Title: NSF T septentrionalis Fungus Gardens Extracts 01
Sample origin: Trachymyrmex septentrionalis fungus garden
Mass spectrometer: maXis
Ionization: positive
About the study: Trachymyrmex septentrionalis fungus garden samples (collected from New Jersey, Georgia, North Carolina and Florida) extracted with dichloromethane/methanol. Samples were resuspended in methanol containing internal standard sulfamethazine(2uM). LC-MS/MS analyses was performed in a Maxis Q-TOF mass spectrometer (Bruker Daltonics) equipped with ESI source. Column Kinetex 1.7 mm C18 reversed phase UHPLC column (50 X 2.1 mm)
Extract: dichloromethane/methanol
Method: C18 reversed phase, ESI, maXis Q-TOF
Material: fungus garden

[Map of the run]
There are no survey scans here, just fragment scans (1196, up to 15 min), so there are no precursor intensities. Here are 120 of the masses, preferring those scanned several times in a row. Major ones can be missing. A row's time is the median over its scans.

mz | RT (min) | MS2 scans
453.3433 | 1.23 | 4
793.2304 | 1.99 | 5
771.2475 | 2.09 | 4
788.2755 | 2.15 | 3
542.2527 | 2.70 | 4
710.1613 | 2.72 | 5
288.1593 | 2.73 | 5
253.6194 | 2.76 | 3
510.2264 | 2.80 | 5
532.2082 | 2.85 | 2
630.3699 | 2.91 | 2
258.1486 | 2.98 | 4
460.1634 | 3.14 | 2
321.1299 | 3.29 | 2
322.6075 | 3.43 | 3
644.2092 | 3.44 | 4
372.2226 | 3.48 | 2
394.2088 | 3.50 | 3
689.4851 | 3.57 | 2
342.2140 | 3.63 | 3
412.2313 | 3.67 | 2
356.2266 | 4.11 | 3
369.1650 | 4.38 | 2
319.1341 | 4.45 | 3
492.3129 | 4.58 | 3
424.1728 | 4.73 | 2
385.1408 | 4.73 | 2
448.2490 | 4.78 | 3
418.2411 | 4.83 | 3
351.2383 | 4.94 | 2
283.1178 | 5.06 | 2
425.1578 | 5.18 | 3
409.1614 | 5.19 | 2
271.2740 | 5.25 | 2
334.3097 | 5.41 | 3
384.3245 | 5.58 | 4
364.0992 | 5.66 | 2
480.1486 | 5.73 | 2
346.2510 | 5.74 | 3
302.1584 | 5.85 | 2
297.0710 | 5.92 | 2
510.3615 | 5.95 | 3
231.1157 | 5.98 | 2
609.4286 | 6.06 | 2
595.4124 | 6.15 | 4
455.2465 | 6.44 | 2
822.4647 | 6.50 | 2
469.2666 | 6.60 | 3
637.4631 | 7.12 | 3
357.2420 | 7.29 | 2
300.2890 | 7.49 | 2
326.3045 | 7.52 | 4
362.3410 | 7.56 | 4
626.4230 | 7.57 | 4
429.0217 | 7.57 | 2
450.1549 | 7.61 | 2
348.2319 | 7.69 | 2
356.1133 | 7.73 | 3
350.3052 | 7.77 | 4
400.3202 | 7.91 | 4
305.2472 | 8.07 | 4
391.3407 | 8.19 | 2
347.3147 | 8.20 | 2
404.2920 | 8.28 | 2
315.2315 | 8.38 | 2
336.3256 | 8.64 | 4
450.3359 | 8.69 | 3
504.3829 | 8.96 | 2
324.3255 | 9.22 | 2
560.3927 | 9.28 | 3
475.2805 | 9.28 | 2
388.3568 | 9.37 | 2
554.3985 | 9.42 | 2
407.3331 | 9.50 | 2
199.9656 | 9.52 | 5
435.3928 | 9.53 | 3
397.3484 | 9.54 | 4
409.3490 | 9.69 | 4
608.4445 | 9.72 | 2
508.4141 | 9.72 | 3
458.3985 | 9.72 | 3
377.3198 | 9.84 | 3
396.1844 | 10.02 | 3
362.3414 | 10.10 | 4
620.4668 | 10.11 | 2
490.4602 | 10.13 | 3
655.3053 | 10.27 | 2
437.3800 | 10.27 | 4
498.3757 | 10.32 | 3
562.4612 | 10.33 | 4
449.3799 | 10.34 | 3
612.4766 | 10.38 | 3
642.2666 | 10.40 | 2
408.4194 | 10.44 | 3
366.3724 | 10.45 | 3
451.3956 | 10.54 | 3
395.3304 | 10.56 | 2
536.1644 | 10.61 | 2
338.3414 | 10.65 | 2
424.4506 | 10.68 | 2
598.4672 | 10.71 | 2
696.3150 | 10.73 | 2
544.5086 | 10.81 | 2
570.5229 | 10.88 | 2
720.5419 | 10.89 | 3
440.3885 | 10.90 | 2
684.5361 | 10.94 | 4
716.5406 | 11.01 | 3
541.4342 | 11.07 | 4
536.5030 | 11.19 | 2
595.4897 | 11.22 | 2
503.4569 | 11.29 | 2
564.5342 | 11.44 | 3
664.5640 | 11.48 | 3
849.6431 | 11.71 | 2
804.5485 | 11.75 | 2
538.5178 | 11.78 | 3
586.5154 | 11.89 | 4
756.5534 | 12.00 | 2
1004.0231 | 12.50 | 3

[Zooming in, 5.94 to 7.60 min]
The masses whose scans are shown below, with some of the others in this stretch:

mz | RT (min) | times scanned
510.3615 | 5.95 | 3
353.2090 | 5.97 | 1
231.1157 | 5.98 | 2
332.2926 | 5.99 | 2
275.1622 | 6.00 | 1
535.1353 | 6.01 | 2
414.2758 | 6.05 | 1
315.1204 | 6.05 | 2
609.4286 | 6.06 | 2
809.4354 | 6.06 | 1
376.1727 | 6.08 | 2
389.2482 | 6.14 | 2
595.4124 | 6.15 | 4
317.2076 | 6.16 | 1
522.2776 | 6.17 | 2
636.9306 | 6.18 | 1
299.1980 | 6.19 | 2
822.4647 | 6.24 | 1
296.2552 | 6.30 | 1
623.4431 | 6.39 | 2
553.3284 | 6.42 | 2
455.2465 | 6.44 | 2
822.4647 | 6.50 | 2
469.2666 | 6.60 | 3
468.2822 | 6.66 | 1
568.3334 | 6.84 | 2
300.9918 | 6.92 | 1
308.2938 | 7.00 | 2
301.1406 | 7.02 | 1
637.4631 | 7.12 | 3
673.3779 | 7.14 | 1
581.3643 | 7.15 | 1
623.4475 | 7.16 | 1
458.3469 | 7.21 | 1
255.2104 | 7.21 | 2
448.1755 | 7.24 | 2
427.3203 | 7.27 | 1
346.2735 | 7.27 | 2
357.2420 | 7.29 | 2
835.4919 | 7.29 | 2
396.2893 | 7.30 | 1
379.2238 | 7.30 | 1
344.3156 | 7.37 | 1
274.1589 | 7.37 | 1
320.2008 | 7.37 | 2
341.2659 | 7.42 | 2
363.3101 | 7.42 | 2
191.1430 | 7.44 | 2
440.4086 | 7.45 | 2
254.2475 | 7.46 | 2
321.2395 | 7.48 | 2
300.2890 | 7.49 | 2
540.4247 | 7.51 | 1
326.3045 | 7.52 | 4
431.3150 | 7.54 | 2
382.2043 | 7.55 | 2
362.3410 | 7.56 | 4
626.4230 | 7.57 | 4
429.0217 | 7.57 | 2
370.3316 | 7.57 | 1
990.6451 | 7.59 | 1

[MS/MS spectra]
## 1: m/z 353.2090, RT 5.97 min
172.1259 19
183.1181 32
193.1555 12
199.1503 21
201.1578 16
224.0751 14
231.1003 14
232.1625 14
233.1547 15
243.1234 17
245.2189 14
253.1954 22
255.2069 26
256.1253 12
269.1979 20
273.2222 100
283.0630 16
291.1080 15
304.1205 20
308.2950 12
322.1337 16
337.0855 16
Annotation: Best ion formula, uncertain: C21H30NaO3+. Another ion of the same compound would help confirm this. Some main peaks are unassigned, so the spectrum may be mixed.

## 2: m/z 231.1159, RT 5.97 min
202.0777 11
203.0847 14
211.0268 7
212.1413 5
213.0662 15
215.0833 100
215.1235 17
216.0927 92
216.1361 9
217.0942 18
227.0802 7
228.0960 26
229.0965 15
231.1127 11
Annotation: Best ion formula, uncertain: C18H15+. This spectrum alone may not be enough to confirm it. Some main peaks are unassigned, so the spectrum may be mixed.

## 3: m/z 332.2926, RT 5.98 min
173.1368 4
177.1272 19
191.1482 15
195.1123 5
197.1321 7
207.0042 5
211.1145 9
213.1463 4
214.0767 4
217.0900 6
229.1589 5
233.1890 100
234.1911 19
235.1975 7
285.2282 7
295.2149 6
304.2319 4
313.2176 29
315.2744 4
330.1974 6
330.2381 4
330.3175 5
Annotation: Best ion formula, uncertain: C22H38NO+. This scan alone may not settle the call. Confidence 0.84.
Assigned peaks: 233.1890 C16H25O+ | 177.1272 C12H17O+

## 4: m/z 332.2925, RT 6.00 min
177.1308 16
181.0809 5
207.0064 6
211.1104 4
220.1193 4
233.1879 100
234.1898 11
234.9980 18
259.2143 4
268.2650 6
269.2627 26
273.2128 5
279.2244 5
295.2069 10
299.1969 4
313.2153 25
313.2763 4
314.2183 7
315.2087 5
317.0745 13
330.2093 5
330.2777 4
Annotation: Best ion formula, uncertain: C22H38NO+. This scan alone may not settle the call. Some main peaks are unassigned, so the spectrum may be mixed.

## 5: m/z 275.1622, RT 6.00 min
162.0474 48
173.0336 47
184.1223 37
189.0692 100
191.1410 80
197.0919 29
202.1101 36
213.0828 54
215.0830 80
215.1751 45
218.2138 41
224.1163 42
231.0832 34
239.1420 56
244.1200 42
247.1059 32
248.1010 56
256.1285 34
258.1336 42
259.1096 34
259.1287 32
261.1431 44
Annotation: Mass differences fit CH5N to 244.1200, 2 H2O to 239.1420.

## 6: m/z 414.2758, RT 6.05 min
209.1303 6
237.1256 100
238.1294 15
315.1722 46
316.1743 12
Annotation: Formula candidates: C22H41NO4P+, score 0.17.

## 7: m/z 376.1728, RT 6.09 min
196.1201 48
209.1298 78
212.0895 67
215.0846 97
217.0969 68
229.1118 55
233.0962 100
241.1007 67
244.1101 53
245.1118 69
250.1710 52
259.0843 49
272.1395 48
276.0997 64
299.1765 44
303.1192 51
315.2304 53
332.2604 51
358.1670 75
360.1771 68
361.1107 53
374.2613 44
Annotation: Best ion formula, uncertain: C18H27NNaO6+.

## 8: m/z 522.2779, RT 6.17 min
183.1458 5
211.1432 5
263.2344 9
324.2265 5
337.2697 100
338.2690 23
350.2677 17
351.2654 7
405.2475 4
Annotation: Formula candidates: C24H41N3NaO8+, score 0.10.

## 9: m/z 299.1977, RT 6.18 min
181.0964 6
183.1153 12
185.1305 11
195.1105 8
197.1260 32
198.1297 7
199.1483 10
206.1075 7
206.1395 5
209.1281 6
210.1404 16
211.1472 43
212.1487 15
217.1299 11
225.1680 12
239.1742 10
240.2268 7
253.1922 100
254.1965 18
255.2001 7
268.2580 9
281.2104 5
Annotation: Best ion formula, uncertain: C18H28NaO2+. Confidence 0.78.
Assigned peaks: 211.1472 C16H19+ | 199.1483 C15H19+

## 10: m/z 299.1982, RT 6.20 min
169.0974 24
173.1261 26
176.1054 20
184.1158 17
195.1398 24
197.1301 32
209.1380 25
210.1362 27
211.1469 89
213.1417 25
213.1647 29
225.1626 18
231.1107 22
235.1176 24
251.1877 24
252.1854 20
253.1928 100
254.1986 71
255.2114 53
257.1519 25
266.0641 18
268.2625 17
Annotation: Best ion formula, uncertain: C18H28NaO2+.

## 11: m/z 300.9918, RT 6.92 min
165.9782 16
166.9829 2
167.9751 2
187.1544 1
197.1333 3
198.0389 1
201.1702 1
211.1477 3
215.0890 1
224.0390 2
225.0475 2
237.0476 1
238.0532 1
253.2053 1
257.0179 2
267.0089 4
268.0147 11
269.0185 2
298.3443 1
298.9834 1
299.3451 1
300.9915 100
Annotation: Ion formula C14H9N2S3+; adduct and structure open. This scan alone may not settle the call.

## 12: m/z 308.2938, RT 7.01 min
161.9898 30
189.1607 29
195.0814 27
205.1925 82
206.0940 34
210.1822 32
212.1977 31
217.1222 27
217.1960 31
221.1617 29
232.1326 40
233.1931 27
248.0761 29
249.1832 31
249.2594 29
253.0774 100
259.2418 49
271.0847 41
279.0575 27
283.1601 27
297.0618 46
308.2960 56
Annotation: Best ion formula, uncertain: C20H38NO+. This scan alone may not settle the call. Some main peaks are unassigned, so the spectrum may be mixed.

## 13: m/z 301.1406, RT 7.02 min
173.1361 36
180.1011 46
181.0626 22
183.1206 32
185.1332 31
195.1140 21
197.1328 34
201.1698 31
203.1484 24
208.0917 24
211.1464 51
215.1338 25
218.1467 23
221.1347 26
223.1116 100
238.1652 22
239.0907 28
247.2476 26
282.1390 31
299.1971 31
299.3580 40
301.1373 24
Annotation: Best ion formula, uncertain: C16H22NaO4+.

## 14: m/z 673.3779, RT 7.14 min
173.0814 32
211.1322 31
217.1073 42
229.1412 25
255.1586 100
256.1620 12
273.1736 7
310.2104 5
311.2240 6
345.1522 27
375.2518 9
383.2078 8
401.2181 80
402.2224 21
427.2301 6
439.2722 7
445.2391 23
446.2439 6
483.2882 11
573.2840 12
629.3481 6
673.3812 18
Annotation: Best ion formula, uncertain: C34H57O13+. Another ion of the same compound would help confirm this. Confidence 0.67.
Assigned peaks: 673.3812 C34H57O13+ precursor | 401.2181 C20H33O8+ | 383.2078 C20H31O7+ | 375.2518 C23H35O4+ | 255.1586 C14H23O4+ | 217.1073 C10H17O5+ | 211.1322 C12H19O3+ | 173.0814 C8H13O4+

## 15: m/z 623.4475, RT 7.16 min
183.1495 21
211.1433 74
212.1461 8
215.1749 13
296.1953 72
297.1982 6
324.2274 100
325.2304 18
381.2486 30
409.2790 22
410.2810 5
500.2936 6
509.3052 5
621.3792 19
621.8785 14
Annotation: Likely formula C32H58N6O6 ([M+H]+, ion C32H59N6O6+). Confidence 0.79. Likely class: Polypeptides.
Ranked candidates for C32H58N6O6 [M+H]+: CCC(C)C(NC(=O)C1CCCN1)C(=O)NC(CC(C)C)C(=O)NC(C)(C)C(=O)N1CCCC1C(=O)NC(CO)CC(C)C: 0.15 | CC(C)CC(CO)NC(=O)C1CCCN1C(=O)C(C)(C)NC(=O)C(CC(C)C)NC(=O)C1CCCN1C(=O)C(N)CC(C)C (in silico): 0.03 | none of these: 0.82
Assigned peaks: 409.2790 C21H37N4O4+ | 381.2486 C19H33N4O4+ | 324.2274 C17H30N3O3+ | 215.1749 C11H23N2O2+ | 211.1433 C11H19N2O2+ | 183.1495 C10H19N2O+

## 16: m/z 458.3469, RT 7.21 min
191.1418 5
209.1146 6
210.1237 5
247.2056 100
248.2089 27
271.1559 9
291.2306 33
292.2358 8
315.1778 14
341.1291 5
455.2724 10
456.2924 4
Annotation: Best ion formula, uncertain: C25H48NO6+. This scan alone may not settle the call. Confidence 0.72.
Ranked candidates for C25H44O6 [M+NH4]+: CCCCCCCCCc1ccc(OCCOCCOCCOCCOCCO)cc1: 0.24 | CCCCCCCCCc1ccccc1OCCOCCOCCOCCOCCO: 0.08 | none of these: 0.68
Assigned peaks: 247.2056 C17H27O+

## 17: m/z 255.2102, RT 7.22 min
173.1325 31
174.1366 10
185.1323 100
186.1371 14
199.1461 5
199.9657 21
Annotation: Best ion formula, uncertain: C19H27+. Possibly formed in the source. Confidence 0.89.
Assigned peaks: 185.1323 C14H17+ | 173.1325 C13H17+

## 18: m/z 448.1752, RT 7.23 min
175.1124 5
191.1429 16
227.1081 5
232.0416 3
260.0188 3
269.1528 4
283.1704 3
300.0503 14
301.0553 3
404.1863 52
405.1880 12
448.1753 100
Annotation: Best ion formula, uncertain: C24H27NNaO6+. This scan alone may not settle the call.

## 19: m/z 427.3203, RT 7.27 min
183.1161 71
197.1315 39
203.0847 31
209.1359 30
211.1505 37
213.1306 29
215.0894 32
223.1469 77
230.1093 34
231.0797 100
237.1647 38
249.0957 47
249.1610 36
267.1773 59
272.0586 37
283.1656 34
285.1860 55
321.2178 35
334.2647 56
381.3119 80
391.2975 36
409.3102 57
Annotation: Ion formula C28H43O3+; adduct and structure open.

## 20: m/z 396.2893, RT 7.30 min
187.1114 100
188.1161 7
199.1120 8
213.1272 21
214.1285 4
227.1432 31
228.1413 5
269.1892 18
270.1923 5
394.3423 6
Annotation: Ion formula C26H38NO2+; adduct and structure open. Confidence 0.96. Likely class: Prenol lipids.
Assigned peaks: 269.1892 C19H25O+ | 227.1432 C16H19O+ | 213.1272 C15H17O+ | 199.1120 C14H15O+ | 187.1114 C13H15O+

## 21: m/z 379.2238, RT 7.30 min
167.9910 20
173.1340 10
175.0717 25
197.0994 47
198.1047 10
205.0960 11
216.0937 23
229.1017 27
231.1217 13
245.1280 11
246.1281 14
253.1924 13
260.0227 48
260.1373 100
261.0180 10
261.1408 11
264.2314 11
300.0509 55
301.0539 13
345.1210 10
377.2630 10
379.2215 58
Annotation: Ion formula C23H32NaO3+; adduct and structure open. Another ion of the same compound would help confirm this.

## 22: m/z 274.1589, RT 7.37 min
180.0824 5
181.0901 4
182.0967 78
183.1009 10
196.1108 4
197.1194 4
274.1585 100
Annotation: Formula candidates: C20H20N+, score 0.92. If right, neutral C20H19N, [M+H]+.

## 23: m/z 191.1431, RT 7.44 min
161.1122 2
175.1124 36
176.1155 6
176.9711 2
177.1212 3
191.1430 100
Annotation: Likely formula C13H18O ([M+H]+, ion C13H19O+). Confidence 0.91.
Ranked candidates for C13H18O [M+H]+: 1-(4-pentylphenyl)ethanone, CCCCCc1ccc(C(C)=O)cc1: 0.31 | none of these: 0.69
Assigned peaks: 191.1430 C13H19O+ precursor | 175.1124 C12H15O+

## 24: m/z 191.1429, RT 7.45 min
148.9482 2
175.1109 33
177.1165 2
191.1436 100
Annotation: Likely formula C13H18O ([M+H]+, ion C13H19O+). Confidence 0.91.
Ranked candidates for C13H18O [M+H]+: 1-(4-pentylphenyl)ethanone, CCCCCc1ccc(C(C)=O)cc1: 0.31 | none of these: 0.69
Assigned peaks: 191.1436 C13H19O+ precursor | 175.1109 C12H15O+

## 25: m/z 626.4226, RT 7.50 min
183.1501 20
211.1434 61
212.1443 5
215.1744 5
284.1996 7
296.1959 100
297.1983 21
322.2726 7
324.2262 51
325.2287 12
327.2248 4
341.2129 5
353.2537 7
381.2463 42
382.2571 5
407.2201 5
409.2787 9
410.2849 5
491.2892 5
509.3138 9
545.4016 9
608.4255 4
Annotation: Best ion formula, uncertain: C30H56N7O7+. Confidence 0.56.
Ranked candidates for C30H55N7O7 [M+H]+: CC(C)CC(CO)NC(=O)C(CCC(N)=O)NC(=O)C(C)(C)NC(=O)C(C)(C)NC(=O)C(CC(C)C)NC(=O)C1CCCN1 (in silico): 0.10 | none of these: 0.90
Assigned peaks: 545.4016 C26H53N6O6+ | 410.2849 C18H40N3O7+ | 381.2463 C14H33N6O6+ | 341.2129 C11H29N6O6+ | 327.2248 C12H31N4O6+ | 296.1959 C15H26N3O3+ | 215.1744 C11H23N2O2+ | 211.1434 C11H19N2O2+

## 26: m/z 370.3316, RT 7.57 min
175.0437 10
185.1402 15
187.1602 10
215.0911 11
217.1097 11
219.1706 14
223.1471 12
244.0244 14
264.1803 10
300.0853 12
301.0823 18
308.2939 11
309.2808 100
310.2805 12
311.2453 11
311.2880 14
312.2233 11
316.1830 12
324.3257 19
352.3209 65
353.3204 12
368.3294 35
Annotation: Ion formula C22H44NO3+; adduct and structure open.

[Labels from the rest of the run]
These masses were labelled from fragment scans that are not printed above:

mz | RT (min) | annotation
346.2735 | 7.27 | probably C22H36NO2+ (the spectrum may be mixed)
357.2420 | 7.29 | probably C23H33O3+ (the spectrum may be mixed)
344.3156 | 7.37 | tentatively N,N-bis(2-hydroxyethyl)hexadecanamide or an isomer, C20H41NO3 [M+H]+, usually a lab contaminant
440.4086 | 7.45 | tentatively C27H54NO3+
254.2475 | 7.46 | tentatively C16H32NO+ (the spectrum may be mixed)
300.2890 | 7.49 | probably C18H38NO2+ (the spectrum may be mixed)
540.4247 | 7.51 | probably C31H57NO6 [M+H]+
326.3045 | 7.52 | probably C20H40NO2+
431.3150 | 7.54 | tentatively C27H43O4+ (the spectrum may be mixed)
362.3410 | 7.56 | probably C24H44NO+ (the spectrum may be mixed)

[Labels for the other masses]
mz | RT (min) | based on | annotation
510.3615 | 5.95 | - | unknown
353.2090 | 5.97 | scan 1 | tentatively C21H30NaO3+ (the spectrum may be mixed)
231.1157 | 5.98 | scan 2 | tentatively C18H15+ (the spectrum may be mixed)
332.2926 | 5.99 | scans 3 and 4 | tentatively C22H38NO+
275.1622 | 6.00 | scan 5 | unknown
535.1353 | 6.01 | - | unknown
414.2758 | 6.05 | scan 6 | unknown
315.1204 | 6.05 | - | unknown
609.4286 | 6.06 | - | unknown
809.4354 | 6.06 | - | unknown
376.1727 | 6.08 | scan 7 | tentatively C18H27NNaO6+
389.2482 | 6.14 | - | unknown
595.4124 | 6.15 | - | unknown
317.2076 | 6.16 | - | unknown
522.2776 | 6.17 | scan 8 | unknown
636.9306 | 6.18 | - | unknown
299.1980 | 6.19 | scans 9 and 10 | tentatively C18H28NaO2+
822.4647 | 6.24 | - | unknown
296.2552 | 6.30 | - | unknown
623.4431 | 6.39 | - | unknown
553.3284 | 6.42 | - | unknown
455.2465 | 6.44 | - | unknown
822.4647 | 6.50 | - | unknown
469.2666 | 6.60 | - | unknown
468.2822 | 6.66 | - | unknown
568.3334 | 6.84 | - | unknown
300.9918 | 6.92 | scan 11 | probably C14H9N2S3+
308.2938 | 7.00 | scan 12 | tentatively C20H38NO+ (the spectrum may be mixed)
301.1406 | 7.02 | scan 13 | tentatively C16H22NaO4+
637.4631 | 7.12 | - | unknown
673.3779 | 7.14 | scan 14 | tentatively C34H57O13+
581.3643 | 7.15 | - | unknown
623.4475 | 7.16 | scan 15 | probably C32H58N6O6 [M+H]+
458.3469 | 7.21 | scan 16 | tentatively C25H48NO6+
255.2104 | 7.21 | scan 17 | tentatively C19H27+
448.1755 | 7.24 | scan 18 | tentatively C24H27NNaO6+
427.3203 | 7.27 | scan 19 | probably C28H43O3+
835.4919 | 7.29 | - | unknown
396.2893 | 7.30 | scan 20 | C26H38NO2+
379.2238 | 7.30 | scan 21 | probably C23H32NaO3+
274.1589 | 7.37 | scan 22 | unknown
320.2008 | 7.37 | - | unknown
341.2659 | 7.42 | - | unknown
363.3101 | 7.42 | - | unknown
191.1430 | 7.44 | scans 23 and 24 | probably C13H18O [M+H]+
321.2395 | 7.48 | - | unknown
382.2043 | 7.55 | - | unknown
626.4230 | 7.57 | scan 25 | tentatively C30H56N7O7+
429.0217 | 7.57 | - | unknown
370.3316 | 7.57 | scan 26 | probably C22H44NO3+
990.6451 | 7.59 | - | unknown